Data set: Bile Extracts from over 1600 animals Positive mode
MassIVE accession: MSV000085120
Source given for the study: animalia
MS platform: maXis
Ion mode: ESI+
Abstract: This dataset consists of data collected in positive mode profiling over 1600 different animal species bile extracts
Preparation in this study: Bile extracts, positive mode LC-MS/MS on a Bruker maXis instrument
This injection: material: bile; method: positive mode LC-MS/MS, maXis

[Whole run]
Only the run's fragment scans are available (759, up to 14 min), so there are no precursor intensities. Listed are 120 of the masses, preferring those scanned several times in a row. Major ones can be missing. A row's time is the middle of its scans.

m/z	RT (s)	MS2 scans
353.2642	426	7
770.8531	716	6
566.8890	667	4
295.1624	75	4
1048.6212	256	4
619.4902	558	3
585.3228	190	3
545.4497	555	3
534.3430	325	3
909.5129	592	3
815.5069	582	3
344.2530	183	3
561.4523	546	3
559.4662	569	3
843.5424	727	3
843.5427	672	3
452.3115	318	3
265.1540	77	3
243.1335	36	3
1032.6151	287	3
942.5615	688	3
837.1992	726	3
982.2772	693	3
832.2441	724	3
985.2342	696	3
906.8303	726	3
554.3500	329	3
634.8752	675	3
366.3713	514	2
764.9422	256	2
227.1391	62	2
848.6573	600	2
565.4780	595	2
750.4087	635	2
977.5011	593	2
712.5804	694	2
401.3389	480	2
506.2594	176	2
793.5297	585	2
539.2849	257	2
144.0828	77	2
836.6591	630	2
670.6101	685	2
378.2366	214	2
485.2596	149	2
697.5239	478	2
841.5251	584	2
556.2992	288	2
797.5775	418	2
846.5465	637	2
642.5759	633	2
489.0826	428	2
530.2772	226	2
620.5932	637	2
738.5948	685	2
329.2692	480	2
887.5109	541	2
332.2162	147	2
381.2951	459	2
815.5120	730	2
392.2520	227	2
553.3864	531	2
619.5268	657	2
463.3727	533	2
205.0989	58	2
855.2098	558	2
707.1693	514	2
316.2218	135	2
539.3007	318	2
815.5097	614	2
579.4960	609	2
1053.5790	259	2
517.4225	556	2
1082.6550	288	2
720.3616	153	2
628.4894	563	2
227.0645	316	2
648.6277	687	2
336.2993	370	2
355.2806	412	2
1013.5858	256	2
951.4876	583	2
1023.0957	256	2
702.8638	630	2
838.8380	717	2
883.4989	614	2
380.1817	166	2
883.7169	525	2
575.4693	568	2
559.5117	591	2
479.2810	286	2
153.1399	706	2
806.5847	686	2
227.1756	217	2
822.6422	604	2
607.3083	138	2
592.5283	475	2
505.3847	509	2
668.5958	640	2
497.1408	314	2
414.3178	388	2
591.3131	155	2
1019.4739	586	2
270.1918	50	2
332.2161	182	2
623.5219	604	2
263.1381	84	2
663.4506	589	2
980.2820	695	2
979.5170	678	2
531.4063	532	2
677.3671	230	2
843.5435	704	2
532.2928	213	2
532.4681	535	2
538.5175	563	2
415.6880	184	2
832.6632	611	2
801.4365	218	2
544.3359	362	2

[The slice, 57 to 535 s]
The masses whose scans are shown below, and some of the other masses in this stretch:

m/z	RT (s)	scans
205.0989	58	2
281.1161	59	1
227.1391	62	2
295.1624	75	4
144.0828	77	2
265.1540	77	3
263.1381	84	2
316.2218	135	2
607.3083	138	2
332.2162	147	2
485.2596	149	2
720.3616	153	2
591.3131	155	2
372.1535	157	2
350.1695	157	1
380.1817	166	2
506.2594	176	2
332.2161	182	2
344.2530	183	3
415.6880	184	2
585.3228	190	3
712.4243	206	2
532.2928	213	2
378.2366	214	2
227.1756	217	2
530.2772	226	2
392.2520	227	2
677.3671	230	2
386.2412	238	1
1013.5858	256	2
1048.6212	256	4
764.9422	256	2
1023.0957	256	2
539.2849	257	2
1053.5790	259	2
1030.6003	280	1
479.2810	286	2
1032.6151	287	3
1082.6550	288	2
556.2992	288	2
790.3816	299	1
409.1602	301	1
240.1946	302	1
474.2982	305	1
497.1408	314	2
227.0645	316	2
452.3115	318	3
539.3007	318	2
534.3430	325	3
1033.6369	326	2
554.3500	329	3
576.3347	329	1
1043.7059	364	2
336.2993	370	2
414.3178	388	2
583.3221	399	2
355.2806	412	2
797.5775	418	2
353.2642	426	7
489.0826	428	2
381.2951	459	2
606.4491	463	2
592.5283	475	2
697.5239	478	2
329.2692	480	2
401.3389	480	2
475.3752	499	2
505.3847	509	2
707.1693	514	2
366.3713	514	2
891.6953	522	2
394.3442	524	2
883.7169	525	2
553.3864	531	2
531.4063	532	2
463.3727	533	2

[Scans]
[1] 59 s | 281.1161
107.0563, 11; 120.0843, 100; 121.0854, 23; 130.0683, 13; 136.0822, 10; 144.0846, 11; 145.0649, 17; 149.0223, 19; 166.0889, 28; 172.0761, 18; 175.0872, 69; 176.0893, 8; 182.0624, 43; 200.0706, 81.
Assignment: The ion is C13H17N2O5+.
Fragment ions:
- 145.0649 C10H9O+ loss of C3H8N2O4
- 149.0223 C8H5O3+ loss of C5H12N2O2
- 172.0761 C11H10NO+ loss of C2H7NO4
- 175.0872 C10H11N2O+ loss of C3H6O4
- 182.0624 C12H8NO+
- 200.0706 C12H10NO2+

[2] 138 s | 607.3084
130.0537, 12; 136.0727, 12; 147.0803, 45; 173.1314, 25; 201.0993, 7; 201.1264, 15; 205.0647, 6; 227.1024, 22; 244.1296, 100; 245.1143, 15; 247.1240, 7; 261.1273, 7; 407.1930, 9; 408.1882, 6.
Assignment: Best ion formula, uncertain: C28H43N6O9+.
Fragment ions:
- 136.0727 C3H10N3O3+
- 147.0803 C10H11O+
- 173.1314 C13H17+
- 201.0993 C7H13N4O3+
- 201.1264 C14H17O+
- 205.0647 C15H9O+
- 244.1296 C10H18N3O4+
- 247.1240 C17H15N2+
- 261.1273 C19H17O+
- 408.1882 C18H26N5O6+ loss of C10H17NO3

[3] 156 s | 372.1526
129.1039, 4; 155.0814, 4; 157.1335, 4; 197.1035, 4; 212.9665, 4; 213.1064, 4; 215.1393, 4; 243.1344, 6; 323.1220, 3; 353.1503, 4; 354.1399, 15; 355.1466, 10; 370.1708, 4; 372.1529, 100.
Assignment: Best ion formula, uncertain: C19H22N3O5+. A better scan would help confirm this.

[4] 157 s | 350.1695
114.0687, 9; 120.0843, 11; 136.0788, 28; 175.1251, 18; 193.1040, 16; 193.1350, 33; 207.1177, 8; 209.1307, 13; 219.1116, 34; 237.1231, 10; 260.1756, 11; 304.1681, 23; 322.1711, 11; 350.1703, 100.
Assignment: [M+H]+ of C17H23N3O5; a weak lead is Ser-Phe-Pro, NC(CO)C(=O)NC(Cc1ccccc1)C(=O)N1CCCC1C(=O)O or something close to it. A better scan would help confirm this.
Fragment ions:
- 175.1251 C11H15N2+ loss of C6H9NO5
- 193.1350 C11H17N2O+ loss of C6H7NO4
- 207.1177 C16H15+
- 219.1116 C12H15N2O2+ loss of C5H9NO3
- 237.1231 C12H17N2O3+ loss of C5H7NO2
- 260.1756 C15H22N3O+ loss of C2H2O4
- 304.1681 C16H22N3O3+ loss of CH2O2
- 350.1703 precursor

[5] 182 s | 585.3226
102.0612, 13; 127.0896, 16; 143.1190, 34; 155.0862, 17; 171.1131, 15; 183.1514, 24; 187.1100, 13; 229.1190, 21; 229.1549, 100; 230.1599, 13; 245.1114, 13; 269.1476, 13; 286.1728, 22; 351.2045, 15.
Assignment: C26H45N6O9+; most likely C26H44N6O9 as [M+H]+. No structure assigned. A better scan would help confirm this.
Fragment ions:
- 143.1190 C7H15N2O+
- 155.0862 C12H11+
- 171.1131 C8H15N2O2+
- 183.1514 C10H19N2O+
- 229.1549 C11H21N2O3+
- 286.1728 C8H24N5O6+

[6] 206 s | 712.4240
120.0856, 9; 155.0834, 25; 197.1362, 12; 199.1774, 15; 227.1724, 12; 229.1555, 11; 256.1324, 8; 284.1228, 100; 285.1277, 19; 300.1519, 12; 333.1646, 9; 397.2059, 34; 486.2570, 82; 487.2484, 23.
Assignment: C33H58N7O10+; most likely C33H57N7O10 as [M+H]+. No structure assigned. A better scan would help confirm this.
Fragment ions:
- 155.0834 C7H11N2O2+
- 229.1555 C11H21N2O3+
- 487.2484 C20H35N6O8+

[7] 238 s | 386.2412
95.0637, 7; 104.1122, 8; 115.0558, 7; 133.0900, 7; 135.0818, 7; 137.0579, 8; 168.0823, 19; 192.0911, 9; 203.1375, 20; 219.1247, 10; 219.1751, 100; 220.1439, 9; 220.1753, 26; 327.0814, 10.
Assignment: Best ion formula, uncertain: C22H32N3O3+. A better scan would help confirm this.
Chance of each structure for C22H31N3O3 [M+H]+:
- CC(C)(C)c1cc(CN2Cc3[nH]cnc3CC2C(=O)O)cc(C(C)(C)C)c1O (in silico) (11%)
- other (89%)
Fragment ions:
- 115.0558 C9H7+
- 135.0818 C9H11O+
- 168.0823 C12H10N+
- 203.1375 C9H19N2O3+ loss of C13H13N
- 219.1751 C15H23O+ loss of C7H9N3O2
- 220.1439 C12H18N3O+ loss of C10H14O2

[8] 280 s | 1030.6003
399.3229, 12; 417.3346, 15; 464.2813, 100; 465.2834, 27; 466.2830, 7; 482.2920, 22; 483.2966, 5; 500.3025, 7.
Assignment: Best ion formula, uncertain: C56H90KNNaO12+. This ion alone may not settle the call.

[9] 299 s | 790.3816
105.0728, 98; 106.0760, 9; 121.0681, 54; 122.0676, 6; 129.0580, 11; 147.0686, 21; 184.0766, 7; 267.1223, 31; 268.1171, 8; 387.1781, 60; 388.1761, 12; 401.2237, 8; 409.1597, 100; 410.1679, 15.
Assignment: Best ion formula, uncertain: C44H56NO12+. This ion alone may not settle the call.
Fragment ions:
- 184.0766 C12H10NO+
- 267.1223 C14H19O5+
- 268.1171 C13H18NO5+
- 388.1761 C21H26NO6+
- 401.2237 C31H29+
- 409.1597 C31H21O+
- 410.1679 C16H28NO11+

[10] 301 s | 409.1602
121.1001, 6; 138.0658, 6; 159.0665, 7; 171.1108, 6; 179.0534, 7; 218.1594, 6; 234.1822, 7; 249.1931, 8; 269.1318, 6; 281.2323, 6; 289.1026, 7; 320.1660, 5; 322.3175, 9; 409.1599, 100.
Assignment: Best ion formula, uncertain: C22H26NaO6+. This ion alone may not settle the call.

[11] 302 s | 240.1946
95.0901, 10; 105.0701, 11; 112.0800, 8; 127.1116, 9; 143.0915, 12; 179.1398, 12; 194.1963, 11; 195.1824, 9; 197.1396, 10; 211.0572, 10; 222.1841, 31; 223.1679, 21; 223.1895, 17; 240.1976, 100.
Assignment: Best ion formula, uncertain: C14H26NO2+.

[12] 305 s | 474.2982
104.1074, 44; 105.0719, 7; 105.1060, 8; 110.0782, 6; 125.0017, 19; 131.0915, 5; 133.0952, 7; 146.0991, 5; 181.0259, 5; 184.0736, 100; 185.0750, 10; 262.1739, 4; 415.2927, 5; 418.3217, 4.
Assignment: Tentatively the lipid LPC 16:2 (C24H46NO7P, [M+H-H2O]+).
Fragment ions:
- 104.1074 C5H14NO+
- 105.0719 C8H9+
- 125.0017 C2H6O4P+
- 181.0259 C5H10O5P+
- 184.0736 C5H15NO4P+

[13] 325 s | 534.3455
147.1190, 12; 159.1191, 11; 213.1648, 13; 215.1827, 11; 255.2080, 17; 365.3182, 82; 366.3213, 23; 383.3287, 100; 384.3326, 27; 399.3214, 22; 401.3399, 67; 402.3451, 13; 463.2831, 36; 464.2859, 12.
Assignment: Best ion formula, uncertain: C27H52NO7S+.

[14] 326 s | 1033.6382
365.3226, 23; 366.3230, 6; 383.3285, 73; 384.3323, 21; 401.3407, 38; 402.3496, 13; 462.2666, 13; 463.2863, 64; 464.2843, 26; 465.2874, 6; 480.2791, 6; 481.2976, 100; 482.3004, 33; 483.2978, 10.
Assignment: Best ion formula, uncertain: C54H97O14S2+.
Fragment ions:
- 383.3285 C27H43O+

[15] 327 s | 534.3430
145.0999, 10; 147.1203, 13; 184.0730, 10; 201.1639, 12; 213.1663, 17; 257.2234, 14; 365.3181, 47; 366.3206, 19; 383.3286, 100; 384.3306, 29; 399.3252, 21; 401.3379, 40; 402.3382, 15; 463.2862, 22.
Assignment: Best ion formula, uncertain: C27H52NO7S+.

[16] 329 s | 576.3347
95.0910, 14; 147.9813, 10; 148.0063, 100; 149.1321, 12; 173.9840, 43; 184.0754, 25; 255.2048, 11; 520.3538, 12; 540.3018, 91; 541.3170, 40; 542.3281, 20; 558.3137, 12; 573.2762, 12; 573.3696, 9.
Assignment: Best ion formula, uncertain: C30H51NNaO6S+. A better scan would help confirm this.
Fragment ions:
- 147.9813 C5H3NNaOS+
- 148.0063 C4H6NO3S+

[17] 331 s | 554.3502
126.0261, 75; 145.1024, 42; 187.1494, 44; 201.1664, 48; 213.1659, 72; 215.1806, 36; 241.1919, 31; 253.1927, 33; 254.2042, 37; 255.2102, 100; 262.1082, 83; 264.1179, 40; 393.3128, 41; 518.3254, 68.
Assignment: Best ion formula, uncertain: C30H52NO6S+.
Fragment ions:
- 145.1024 C11H13+
- 187.1494 C14H19+
- 253.1927 C19H25+
- 255.2102 C19H27+
- 393.3128 C28H41O+
- 518.3254 C30H48NO4S+ loss of 2 H2O

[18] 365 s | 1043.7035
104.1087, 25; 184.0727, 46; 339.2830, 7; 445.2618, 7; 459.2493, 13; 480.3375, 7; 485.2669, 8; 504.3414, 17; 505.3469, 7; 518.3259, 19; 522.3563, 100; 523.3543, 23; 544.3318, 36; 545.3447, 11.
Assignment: The ion is C52H105N2O14P2+. Some main peaks are unassigned, so the spectrum may be mixed.

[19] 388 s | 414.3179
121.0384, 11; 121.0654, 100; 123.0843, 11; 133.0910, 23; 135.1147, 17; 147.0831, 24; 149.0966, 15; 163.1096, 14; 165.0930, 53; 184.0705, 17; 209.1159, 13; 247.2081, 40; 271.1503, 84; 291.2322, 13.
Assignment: Best ion formula, uncertain: C23H44NO5+. Some main peaks are unassigned, so the spectrum may be mixed.

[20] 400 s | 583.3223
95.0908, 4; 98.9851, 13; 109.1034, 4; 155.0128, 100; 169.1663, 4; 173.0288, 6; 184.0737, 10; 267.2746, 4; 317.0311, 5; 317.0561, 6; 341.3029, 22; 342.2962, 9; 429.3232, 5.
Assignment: Probably LPI 18:0, C27H53O12P, as [M+H-H2O]+. A better scan would help confirm this.
Fragment ions:
- 98.9851 H4O4P+
- 341.3029 C21H41O3+
- 429.3232 C24H45O6+ loss of C3H7O5P

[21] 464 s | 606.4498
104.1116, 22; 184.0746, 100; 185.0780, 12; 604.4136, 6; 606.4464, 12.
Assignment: C32H65NO7P+; most likely C32H64NO7P as [M+H]+. No structure assigned.

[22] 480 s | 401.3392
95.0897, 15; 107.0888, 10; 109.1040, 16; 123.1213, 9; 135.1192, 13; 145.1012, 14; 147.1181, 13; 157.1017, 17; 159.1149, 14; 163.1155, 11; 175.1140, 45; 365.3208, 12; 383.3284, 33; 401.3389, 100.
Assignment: [M+H]+ of C27H44O2; a weak lead is 7-Oxocholesterol, CC(C)CCCC(C)C1CCC2C3C(=O)C=C4CC(O)CCC4(C)C3CCC12C or something close to it.
Chance of each structure for C27H44O2 [M+H]+:
- 7-Oxocholesterol, CC(C)CCCC(C)C1CCC2C3C(=O)C=C4CC(O)CCC4(C)C3CCC12C (18%)
- CC1=C(C=CC2=CCCC3(C)C2CCC3C(C)CCCC(C)C)CC(O)CC1O (13%)
- CC(C)CCCC(C)C1CC(O)C2C3CC=C4CC(=O)CCC4(C)C3CCC12C (9%)
- CC(C)CCCC(C)C1CCC2C3C(O)CC4=CCC(=O)CC4(C)C3CCC12C (6%)
- other (54%)
Fragment ions:
- 145.1012 C11H13+
- 147.1181 C11H15+
- 157.1017 C12H13+
- 175.1140 C12H15O+
- 365.3208 C27H41+ loss of 2 H2O
- 383.3284 C27H43O+ loss of H2O
- 401.3389 precursor

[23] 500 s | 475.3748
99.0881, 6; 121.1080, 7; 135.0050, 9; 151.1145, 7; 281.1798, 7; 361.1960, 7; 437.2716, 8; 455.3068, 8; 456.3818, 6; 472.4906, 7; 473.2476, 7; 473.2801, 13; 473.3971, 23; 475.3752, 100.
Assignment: Best ion formula, uncertain: C28H52NaO4+. This ion alone may not settle the call.

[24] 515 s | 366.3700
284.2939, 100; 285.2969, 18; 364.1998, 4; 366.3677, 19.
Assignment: C24H48NO+; most likely C24H47NO as [M+H]+. No structure assigned. A better scan would help confirm this.
Chance of each structure for C24H47NO [M+H]+:
- N-cyclohexyloctadecanamide, CCCCCCCCCCCCCCCCCC(=O)NC1CCCCC1 (46%)
- other (54%)
Fragment ions:
- 284.2939 C18H38NO+ loss of C6H10

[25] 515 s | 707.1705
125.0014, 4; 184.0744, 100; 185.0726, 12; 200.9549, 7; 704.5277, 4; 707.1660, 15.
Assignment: Reads as siloxane background ion. A better scan would help confirm this.

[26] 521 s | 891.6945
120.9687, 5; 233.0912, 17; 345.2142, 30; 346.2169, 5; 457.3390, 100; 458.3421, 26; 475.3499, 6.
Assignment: The ion is C48H102NaO8P2+. A better scan would help confirm this.
Fragment ions:
- 120.9687 C2H2O4P+
- 233.0912 C8H19NaO4P+

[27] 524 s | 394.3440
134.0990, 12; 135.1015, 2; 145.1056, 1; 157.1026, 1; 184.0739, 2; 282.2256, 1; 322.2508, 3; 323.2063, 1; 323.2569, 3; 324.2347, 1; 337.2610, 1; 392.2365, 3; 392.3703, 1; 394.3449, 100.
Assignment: The ion is C28H44N+. A better scan would help confirm this.

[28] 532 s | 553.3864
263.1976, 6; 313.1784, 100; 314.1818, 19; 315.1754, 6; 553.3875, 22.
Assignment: C30H58NaO5S+; most likely C30H58O5S as [M+Na]+. No structure assigned.
Chance of each structure for C30H58O5S [M+Na]+:
- Didodecyl 3,3'-sulphinylbispropionate, CCCCCCCCCCCCOC(=O)CC[S+]([O-])CCC(=O)OCCCCCCCCCCCC (37%)
- other (63%)
Fragment ions:
- 263.1976 C15H28NaO2+
- 313.1784 C15H30NaO3S+
- 553.3875 precursor

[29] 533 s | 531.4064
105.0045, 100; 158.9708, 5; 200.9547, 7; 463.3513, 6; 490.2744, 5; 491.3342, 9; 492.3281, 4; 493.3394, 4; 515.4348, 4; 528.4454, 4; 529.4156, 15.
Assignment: Elutes with scan 28, and the two masses fit one molecule, C30H58O5S, as [M+Na]+ there and [M+H]+ here. So this ion is probably C30H59O5S+.

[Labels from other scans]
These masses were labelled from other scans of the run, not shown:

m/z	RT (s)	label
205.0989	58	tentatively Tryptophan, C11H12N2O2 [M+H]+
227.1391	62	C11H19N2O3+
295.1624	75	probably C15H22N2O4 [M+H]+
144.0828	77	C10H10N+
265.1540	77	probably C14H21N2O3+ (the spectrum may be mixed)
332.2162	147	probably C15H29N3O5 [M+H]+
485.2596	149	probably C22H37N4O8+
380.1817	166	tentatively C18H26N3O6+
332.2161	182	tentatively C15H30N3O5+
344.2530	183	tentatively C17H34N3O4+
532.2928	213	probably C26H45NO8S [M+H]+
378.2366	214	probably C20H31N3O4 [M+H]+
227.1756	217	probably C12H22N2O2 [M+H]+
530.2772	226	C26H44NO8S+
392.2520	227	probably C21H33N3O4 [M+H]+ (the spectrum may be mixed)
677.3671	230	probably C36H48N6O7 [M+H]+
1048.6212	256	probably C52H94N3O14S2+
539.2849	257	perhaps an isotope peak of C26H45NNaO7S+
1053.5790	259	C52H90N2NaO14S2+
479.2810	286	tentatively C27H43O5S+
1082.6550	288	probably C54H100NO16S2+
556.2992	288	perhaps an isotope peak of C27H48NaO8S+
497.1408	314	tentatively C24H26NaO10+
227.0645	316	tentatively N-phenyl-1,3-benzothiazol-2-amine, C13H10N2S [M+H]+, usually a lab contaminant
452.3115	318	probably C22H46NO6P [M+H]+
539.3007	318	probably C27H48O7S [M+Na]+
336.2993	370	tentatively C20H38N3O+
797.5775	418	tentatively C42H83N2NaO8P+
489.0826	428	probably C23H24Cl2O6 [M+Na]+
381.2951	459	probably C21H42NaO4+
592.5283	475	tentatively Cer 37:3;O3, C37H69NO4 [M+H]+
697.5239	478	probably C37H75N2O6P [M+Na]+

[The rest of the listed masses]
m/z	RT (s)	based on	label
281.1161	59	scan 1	C13H17N2O5+
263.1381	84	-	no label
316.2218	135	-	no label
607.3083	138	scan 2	tentatively C28H43N6O9+
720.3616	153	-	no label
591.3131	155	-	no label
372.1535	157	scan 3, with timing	tentatively C19H22N3O5+, though it may just be [M+Na]+ of the molecule that gives 350.1695 (tentatively Ser-Phe-Pro or an isomer)
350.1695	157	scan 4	tentatively Ser-Phe-Pro or an isomer, C17H23N3O5 [M+H]+
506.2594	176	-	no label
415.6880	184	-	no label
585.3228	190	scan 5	probably C26H44N6O9 [M+H]+
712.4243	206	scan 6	probably C33H57N7O10 [M+H]+
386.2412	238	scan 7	tentatively C22H32N3O3+
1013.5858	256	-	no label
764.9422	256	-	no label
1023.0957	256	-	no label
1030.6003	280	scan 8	tentatively C56H90KNNaO12+
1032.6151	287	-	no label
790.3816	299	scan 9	tentatively C44H56NO12+
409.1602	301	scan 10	tentatively C22H26NaO6+
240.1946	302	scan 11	tentatively C14H26NO2+
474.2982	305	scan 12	tentatively LPC 16:2, C24H46NO7P [M+H-H2O]+
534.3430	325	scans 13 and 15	tentatively C27H52NO7S+
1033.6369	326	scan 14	tentatively C54H97O14S2+
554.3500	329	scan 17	tentatively C30H52NO6S+
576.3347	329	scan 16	tentatively C30H51NNaO6S+
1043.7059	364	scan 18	probably C52H105N2O14P2+ (the spectrum may be mixed)
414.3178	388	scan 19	tentatively C23H44NO5+ (the spectrum may be mixed)
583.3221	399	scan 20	likely LPI 18:0, C27H53O12P [M+H-H2O]+
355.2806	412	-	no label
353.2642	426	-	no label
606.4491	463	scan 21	probably C32H64NO7P [M+H]+
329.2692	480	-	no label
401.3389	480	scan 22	tentatively 7-Oxocholesterol or an isomer, C27H44O2 [M+H]+
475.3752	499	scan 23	tentatively C28H52NaO4+
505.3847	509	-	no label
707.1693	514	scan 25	probably a siloxane background ion
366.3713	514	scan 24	probably C24H47NO [M+H]+
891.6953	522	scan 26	probably C48H102NaO8P2+
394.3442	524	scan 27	probably C28H44N+
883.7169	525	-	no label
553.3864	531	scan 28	probably C30H58O5S [M+Na]+
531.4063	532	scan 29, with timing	probably [M+H]+ of the molecule that gives 553.3864 (C30H58O5S)
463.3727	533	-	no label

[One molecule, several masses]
- At 531 s, 2 masses probably come from one molecule, C30H58O5S: 553.3864 [M+Na]+ and 531.4063 [M+H]+.